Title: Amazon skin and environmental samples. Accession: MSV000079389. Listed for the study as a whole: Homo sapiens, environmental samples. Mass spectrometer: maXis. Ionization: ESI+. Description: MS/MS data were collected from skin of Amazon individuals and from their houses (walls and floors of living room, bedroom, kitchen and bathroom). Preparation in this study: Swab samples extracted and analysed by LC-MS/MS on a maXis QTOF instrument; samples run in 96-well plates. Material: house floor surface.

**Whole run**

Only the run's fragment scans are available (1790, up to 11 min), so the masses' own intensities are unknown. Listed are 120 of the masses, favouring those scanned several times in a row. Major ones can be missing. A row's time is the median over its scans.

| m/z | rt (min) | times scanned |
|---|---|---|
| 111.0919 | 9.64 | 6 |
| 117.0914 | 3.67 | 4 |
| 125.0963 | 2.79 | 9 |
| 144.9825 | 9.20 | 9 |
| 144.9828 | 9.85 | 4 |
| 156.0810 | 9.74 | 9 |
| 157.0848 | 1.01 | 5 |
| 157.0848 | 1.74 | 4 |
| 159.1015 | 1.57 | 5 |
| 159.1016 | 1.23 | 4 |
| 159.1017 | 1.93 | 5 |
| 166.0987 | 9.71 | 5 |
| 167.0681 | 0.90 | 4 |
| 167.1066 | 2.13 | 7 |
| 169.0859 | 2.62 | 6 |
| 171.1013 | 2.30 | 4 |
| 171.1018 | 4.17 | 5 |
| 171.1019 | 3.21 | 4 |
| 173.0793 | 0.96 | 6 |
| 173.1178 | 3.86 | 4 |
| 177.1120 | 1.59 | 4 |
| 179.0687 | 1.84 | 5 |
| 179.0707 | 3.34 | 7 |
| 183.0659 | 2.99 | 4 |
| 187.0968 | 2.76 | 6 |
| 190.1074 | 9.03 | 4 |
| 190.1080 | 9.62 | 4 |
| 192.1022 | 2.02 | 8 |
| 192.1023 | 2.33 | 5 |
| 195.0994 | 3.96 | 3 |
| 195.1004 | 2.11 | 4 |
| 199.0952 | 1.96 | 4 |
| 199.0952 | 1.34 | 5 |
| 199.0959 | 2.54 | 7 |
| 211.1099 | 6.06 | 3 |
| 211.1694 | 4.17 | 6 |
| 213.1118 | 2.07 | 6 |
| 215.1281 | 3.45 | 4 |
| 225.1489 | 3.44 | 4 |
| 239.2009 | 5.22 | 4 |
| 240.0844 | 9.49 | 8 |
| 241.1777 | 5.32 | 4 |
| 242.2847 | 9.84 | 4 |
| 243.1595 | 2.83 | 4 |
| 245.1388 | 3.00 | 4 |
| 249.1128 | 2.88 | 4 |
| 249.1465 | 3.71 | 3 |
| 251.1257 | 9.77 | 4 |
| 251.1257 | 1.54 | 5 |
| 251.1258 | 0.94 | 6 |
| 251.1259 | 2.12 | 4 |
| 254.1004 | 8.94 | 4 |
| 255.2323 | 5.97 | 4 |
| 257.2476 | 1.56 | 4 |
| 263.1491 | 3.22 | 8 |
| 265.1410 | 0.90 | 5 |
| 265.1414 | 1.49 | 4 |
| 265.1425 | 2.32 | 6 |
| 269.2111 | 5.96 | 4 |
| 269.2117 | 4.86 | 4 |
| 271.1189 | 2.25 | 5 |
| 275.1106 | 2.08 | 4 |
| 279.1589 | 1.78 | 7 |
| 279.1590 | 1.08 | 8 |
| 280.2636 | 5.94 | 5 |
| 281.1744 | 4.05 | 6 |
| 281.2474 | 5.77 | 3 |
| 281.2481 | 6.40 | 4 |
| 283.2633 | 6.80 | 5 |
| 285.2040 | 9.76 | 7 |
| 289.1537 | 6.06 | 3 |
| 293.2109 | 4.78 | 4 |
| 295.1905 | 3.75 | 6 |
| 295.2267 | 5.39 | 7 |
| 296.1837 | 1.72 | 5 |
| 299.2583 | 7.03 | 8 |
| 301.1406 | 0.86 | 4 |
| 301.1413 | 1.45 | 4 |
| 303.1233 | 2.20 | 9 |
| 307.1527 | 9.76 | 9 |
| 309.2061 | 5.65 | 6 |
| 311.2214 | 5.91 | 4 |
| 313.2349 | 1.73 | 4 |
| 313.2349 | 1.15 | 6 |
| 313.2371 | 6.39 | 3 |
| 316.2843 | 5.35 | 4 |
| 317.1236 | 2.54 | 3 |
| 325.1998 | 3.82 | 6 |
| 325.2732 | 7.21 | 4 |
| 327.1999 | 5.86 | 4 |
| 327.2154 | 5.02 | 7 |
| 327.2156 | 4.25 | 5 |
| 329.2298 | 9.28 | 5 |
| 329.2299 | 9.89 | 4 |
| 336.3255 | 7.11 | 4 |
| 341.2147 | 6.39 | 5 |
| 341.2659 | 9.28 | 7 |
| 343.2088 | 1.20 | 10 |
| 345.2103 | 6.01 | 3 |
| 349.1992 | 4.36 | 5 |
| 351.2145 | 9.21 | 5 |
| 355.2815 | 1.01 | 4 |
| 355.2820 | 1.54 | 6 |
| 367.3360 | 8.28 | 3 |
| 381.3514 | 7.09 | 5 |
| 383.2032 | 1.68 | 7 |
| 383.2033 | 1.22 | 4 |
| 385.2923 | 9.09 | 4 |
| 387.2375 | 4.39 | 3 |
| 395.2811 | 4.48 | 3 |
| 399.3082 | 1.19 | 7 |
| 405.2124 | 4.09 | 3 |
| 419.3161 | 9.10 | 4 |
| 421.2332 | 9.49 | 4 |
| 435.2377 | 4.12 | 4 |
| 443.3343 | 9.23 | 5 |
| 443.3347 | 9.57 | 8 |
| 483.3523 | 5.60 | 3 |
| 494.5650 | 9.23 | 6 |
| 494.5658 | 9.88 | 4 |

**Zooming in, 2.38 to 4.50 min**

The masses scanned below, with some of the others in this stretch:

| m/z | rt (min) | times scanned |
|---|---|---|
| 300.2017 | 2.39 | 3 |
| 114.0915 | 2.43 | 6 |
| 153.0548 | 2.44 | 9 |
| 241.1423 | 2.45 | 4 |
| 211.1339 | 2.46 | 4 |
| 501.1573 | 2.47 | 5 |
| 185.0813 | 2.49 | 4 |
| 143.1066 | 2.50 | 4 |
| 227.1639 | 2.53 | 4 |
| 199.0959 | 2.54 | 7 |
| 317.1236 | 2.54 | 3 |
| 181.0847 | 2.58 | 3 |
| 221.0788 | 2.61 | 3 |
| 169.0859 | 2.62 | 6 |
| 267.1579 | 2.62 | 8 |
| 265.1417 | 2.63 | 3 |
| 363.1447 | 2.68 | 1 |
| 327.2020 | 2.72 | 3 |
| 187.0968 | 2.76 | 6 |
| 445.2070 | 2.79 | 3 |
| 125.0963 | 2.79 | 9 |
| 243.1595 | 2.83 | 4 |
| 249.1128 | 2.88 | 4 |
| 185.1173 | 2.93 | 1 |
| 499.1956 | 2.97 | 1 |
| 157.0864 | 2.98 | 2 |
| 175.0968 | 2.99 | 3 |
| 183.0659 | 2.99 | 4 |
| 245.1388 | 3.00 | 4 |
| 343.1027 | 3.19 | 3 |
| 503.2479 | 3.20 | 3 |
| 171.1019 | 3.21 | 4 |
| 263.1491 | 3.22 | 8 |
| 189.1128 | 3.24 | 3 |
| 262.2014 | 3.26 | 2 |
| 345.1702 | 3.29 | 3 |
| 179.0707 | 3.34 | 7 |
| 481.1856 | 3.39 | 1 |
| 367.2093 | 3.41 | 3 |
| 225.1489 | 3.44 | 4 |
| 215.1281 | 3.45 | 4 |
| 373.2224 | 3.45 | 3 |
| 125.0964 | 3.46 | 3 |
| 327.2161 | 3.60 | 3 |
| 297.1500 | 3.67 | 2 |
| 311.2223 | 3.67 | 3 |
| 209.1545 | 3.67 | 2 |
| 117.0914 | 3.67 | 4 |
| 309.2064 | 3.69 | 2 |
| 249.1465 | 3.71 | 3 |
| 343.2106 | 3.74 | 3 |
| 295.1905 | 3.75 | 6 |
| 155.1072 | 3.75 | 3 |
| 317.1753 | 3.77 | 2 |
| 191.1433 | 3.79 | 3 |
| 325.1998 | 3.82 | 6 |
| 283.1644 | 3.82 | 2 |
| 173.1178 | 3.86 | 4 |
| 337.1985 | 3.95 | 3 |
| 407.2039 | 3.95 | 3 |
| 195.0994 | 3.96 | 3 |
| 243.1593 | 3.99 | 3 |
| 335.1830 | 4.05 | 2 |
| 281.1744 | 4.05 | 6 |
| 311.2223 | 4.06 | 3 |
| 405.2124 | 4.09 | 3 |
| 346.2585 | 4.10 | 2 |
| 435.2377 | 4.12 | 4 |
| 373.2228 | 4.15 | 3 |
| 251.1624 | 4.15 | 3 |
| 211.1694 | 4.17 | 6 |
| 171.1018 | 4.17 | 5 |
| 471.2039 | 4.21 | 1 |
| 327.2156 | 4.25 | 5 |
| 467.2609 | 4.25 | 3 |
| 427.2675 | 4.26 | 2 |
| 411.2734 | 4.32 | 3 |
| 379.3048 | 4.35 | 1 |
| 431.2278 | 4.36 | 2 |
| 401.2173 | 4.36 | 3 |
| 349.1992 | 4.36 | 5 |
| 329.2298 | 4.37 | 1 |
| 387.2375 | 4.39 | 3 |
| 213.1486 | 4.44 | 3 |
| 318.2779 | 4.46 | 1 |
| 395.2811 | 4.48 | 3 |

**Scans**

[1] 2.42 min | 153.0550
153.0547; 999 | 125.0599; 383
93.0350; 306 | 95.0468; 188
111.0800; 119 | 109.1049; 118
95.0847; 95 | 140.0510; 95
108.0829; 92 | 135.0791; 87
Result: Likely formula C8H8O3 ([M+H]+, ion C8H9O3+).

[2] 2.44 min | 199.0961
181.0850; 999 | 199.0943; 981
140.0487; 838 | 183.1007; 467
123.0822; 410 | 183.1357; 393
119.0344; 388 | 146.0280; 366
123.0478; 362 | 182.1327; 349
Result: Losses from the precursor: H2O to 181.0850. No confident formula. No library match.

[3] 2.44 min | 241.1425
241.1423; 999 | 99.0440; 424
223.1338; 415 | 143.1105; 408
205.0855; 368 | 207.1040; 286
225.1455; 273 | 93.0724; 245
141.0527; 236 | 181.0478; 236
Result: Ion formula probably C13H21O4+. A better scan would help confirm this. Some main peaks are unassigned, so the spectrum may be mixed.

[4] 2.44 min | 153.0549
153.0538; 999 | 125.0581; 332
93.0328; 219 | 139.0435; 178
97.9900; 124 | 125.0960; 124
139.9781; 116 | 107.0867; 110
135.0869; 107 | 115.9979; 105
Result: Likely formula C8H8O3 ([M+H]+, ion C8H9O3+).

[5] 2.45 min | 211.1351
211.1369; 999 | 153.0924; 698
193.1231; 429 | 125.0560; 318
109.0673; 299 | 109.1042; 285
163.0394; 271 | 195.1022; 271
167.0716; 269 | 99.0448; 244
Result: Losses from the precursor: H2O to 193.1231. Small ions: 99.0448 C5H7O2+. No confident formula. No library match.

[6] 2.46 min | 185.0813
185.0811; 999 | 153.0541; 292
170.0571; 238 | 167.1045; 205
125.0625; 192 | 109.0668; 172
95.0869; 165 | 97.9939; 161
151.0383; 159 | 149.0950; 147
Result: Composition C9H13O4+; not identified further.

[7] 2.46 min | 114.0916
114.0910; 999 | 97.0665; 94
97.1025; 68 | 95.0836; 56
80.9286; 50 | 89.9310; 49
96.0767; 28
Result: Ion formula probably C6H12NO+.

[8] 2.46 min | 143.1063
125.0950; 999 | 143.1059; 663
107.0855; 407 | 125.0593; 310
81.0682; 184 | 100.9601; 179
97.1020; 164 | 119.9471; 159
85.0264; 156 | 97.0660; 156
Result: Composition C8H15O2+; not identified further. A better scan would help confirm this.

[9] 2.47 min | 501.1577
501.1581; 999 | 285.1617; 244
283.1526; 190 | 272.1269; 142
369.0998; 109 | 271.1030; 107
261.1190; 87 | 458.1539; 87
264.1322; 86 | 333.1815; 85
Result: Ion formula probably C20H30NaO13+. This ion alone may not settle the call.

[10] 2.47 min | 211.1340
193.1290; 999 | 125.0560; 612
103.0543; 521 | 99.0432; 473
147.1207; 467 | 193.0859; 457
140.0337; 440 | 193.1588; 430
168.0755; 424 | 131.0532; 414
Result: No confident formula. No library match.

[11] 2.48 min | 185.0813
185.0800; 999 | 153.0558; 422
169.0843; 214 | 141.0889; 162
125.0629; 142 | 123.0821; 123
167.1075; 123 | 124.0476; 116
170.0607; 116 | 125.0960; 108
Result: Composition C9H13O4+; not identified further. A better scan would help confirm this.

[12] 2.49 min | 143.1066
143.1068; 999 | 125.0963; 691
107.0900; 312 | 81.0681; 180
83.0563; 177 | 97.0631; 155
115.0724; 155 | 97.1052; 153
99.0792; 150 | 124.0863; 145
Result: Likely formula C8H14O2 ([M+H]+, ion C8H15O2+).

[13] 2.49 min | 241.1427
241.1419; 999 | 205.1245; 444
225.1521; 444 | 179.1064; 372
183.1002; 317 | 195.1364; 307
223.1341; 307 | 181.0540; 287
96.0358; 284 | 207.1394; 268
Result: Ion formula probably C13H21O4+. A better scan would help confirm this.

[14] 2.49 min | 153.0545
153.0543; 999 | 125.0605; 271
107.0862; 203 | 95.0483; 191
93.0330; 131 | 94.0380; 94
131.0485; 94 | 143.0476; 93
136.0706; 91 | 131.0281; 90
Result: Composition C8H9O3+; not identified further.

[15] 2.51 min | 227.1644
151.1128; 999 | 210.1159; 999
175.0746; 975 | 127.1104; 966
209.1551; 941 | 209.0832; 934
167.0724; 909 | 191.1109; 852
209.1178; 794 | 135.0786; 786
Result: Composition C13H23O3+; not identified further. Some main peaks are unassigned, so the spectrum may be mixed.

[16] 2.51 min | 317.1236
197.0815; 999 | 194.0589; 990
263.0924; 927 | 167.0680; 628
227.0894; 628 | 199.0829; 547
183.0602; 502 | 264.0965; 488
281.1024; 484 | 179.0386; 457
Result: Ion formula probably C14H21O8+. Some main peaks are unassigned, so the spectrum may be mixed.

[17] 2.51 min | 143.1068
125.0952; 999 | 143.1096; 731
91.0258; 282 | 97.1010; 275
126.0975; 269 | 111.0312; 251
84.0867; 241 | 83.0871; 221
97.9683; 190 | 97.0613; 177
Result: Losses from the precursor: H2O to 125.0952, CH2O2 to 97.1010. Formula candidates: C8H15O2+, score 0.62. If right, neutral C8H14O2, [M+H]+. Assuming C8H15O2+: peaks explained: 125.0952 C8H13O+, 97.1010 C7H13+. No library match.

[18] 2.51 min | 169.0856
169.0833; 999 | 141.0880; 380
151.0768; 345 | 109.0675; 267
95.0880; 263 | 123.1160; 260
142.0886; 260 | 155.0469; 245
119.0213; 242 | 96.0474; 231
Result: No confident formula. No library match.

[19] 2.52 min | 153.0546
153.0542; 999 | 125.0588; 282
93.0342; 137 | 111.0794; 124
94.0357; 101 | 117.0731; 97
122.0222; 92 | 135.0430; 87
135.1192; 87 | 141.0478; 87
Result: Composition C8H9O3+; not identified further.

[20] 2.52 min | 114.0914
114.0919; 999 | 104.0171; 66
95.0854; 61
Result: Ion formula probably C6H12NO+.

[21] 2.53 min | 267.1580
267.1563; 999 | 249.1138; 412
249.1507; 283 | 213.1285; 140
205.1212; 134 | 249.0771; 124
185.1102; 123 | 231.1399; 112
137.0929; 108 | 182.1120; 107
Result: No confident formula. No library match.

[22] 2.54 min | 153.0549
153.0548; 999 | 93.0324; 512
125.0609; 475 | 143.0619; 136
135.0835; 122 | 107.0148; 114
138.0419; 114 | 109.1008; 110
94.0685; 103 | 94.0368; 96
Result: Composition C8H9O3+; not identified further.

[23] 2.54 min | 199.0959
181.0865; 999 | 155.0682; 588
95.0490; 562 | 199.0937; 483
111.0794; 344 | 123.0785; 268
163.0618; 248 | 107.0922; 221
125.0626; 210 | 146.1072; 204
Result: Ion formula probably C10H15O4+.

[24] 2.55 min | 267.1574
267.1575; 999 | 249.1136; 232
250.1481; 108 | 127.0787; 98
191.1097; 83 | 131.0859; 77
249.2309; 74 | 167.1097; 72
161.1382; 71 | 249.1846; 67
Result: No confident formula. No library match.

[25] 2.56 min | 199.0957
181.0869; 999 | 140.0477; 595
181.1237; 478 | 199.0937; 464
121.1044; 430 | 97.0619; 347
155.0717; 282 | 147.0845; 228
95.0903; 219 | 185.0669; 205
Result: Composition C10H15O4+; not identified further. A better scan would help confirm this. Some main peaks are unassigned, so the spectrum may be mixed.

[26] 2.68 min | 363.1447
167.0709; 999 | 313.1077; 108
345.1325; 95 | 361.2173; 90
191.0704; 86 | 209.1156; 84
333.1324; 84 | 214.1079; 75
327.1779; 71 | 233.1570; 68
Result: Composition C19H23O7+; not identified further.
Peak assignments:
- 345.1325 C19H21O6+
- 333.1324 C18H21O6+
- 313.1077 C18H17O5+
- 191.0704 C11H11O3+
- 167.0709 C9H11O3+

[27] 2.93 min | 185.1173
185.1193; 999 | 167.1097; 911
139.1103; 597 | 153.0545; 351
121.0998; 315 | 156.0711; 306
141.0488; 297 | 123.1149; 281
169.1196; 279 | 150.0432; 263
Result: No confident formula. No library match.

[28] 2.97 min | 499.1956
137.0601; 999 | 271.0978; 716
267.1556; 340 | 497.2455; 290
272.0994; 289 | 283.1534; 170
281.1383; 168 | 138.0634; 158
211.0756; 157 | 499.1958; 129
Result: Ion formula probably C27H31O9+. A better scan would help confirm this.
Peak assignments:
- 499.1958 C27H31O9+ precursor
- 283.1534 C15H23O5+
- 281.1383 C15H21O5+
- 271.0978 C16H15O4+
- 211.0756 C14H11O2+
- 137.0601 C8H9O2+

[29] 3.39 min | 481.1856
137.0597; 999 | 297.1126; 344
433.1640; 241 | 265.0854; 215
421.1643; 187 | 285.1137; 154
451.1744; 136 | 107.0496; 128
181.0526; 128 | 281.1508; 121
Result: Losses from the precursor: CH2O to 451.1744, C2H4O2 to 421.1643. Small ions: 107.0496 C7H7O+. No confident formula. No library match.

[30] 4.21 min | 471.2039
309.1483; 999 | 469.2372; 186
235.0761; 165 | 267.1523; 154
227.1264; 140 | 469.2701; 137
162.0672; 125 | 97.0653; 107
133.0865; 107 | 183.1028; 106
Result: Ion formula probably C26H31O8+. A better scan would help confirm this.
Peak assignments:
- 309.1483 C20H21O3+
- 235.0761 C16H11O2+
- 227.1264 C12H19O4+
- 183.1028 C10H15O3+
- 162.0672 C10H10O2+•
- 133.0865 C6H13O3+
- 97.0653 C6H9O+

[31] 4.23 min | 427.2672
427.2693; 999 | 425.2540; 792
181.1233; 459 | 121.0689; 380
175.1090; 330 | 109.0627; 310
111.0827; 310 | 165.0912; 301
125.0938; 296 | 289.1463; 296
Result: No confident formula. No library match.

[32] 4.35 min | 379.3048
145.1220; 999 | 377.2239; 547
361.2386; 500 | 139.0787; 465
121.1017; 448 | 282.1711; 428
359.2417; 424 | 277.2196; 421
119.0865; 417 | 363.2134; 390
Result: Ion formula probably C20H43O6+. A better scan would help confirm this. Some main peaks are unassigned, so the spectrum may be mixed.

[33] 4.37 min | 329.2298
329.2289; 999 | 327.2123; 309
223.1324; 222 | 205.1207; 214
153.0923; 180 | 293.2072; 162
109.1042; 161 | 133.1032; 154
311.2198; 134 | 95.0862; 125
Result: Losses from the precursor: H2O to 311.2198, 2 H2O to 293.2072. Small ions: 95.0862 C7H11+. No confident formula. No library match.

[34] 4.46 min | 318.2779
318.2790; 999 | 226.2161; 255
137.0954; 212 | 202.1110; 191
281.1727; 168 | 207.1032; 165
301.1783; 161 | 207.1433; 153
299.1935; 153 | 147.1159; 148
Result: Ion formula probably C21H36NO+. A better scan would help confirm this. Some main peaks are unassigned, so the spectrum may be mixed.

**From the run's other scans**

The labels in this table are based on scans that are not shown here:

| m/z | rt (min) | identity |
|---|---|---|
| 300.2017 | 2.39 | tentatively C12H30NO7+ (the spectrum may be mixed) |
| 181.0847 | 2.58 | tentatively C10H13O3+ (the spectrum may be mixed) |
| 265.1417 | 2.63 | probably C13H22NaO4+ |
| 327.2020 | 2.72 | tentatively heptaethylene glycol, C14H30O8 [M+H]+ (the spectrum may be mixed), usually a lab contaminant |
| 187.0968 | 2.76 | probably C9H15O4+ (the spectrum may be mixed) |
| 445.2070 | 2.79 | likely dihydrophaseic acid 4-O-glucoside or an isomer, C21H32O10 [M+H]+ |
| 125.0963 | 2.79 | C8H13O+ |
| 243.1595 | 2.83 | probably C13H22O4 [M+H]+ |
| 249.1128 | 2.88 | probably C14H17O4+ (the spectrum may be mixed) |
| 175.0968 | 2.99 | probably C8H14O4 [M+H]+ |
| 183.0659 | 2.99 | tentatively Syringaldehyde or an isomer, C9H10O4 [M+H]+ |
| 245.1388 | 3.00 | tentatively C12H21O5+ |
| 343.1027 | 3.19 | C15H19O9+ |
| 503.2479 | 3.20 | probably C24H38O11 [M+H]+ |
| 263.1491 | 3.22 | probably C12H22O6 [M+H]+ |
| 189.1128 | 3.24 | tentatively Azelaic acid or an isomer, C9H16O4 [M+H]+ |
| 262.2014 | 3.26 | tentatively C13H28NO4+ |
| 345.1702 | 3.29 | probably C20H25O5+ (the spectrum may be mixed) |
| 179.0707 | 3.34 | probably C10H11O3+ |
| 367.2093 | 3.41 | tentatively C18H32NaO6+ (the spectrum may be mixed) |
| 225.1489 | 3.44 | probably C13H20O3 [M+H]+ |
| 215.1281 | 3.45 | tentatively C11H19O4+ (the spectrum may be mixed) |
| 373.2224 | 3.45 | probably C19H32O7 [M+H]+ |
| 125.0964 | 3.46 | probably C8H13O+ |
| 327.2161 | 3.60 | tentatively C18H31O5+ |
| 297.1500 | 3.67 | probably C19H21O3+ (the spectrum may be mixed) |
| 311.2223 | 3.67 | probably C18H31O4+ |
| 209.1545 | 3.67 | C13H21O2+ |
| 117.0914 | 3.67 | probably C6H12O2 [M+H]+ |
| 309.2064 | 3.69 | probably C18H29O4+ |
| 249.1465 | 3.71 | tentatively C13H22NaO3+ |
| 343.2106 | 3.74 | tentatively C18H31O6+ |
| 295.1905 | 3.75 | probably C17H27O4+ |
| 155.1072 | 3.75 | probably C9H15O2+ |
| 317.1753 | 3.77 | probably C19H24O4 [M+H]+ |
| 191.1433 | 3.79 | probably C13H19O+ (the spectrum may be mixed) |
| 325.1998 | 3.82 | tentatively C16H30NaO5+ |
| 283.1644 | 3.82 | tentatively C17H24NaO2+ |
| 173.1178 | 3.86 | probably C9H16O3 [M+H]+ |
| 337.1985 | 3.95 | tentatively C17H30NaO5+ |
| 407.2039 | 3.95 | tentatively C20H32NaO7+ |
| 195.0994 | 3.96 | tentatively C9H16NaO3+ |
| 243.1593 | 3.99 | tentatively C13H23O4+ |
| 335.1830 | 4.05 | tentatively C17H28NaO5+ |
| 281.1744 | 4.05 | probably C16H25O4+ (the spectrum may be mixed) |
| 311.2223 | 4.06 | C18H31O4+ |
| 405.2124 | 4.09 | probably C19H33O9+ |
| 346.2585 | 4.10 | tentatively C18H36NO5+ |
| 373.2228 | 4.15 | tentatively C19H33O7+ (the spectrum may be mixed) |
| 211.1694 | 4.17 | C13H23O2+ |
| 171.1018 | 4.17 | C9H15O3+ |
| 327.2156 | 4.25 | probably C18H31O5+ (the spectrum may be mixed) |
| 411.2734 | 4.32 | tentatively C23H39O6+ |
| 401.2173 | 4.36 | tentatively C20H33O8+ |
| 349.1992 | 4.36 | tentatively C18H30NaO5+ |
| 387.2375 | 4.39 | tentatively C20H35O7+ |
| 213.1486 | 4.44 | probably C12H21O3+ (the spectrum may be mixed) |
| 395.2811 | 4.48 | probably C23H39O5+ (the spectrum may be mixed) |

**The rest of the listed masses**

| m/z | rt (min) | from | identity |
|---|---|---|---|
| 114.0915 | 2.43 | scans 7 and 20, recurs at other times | tentatively C6H12NO+ (perhaps background, or a peak's tail) |
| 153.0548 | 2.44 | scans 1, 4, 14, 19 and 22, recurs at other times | probably C8H8O3 [M+H]+ (perhaps background, or a peak's tail) |
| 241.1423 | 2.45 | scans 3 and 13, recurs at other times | tentatively C13H21O4+ (the spectrum may be mixed) (perhaps background, or a peak's tail) |
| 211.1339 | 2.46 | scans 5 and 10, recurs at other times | unknown (perhaps background, or a peak's tail) |
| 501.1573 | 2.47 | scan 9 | tentatively C20H30NaO13+ |
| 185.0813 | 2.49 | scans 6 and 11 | probably C9H13O4+ |
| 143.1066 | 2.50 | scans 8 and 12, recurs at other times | probably C8H14O2 [M+H]+ (perhaps background, or a peak's tail) |
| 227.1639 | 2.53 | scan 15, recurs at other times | probably C13H23O3+ (the spectrum may be mixed) (perhaps background, or a peak's tail) |
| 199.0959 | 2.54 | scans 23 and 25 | tentatively C10H15O4+ |
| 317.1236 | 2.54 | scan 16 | tentatively C14H21O8+ (the spectrum may be mixed) |
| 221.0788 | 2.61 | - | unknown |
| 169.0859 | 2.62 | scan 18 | unknown |
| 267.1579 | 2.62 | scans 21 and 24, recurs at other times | unknown (perhaps background, or a peak's tail) |
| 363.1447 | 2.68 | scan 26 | C19H23O7+ |
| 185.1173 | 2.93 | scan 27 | unknown |
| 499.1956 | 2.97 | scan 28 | tentatively C27H31O9+ |
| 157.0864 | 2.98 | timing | probably [M+H-H2O]+ of the molecule that gives 175.0968 (C8H14O4) |
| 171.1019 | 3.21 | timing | probably [M+H-H2O]+ of the molecule that gives 189.1128 (tentatively Azelaic acid or an isomer) |
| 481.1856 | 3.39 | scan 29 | unknown |
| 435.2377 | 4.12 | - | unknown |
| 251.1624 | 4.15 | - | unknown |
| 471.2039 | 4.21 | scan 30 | tentatively C26H31O8+ |
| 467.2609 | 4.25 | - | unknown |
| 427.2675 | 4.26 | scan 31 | unknown |
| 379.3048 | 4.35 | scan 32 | tentatively C20H43O6+ (the spectrum may be mixed) |
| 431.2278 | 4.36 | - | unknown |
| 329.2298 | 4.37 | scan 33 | unknown |
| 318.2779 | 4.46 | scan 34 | tentatively C21H36NO+ (the spectrum may be mixed) |

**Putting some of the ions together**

- At 2.99 min, 2 masses probably come from one molecule, C8H14O4: 175.0968 [M+H]+ and 157.0864 [M+H-H2O]+.
- At 3.24 min, 2 masses probably come from one molecule, tentatively Azelaic acid or an isomer (C9H16O4): 189.1128 [M+H]+ and 171.1019 [M+H-H2O]+.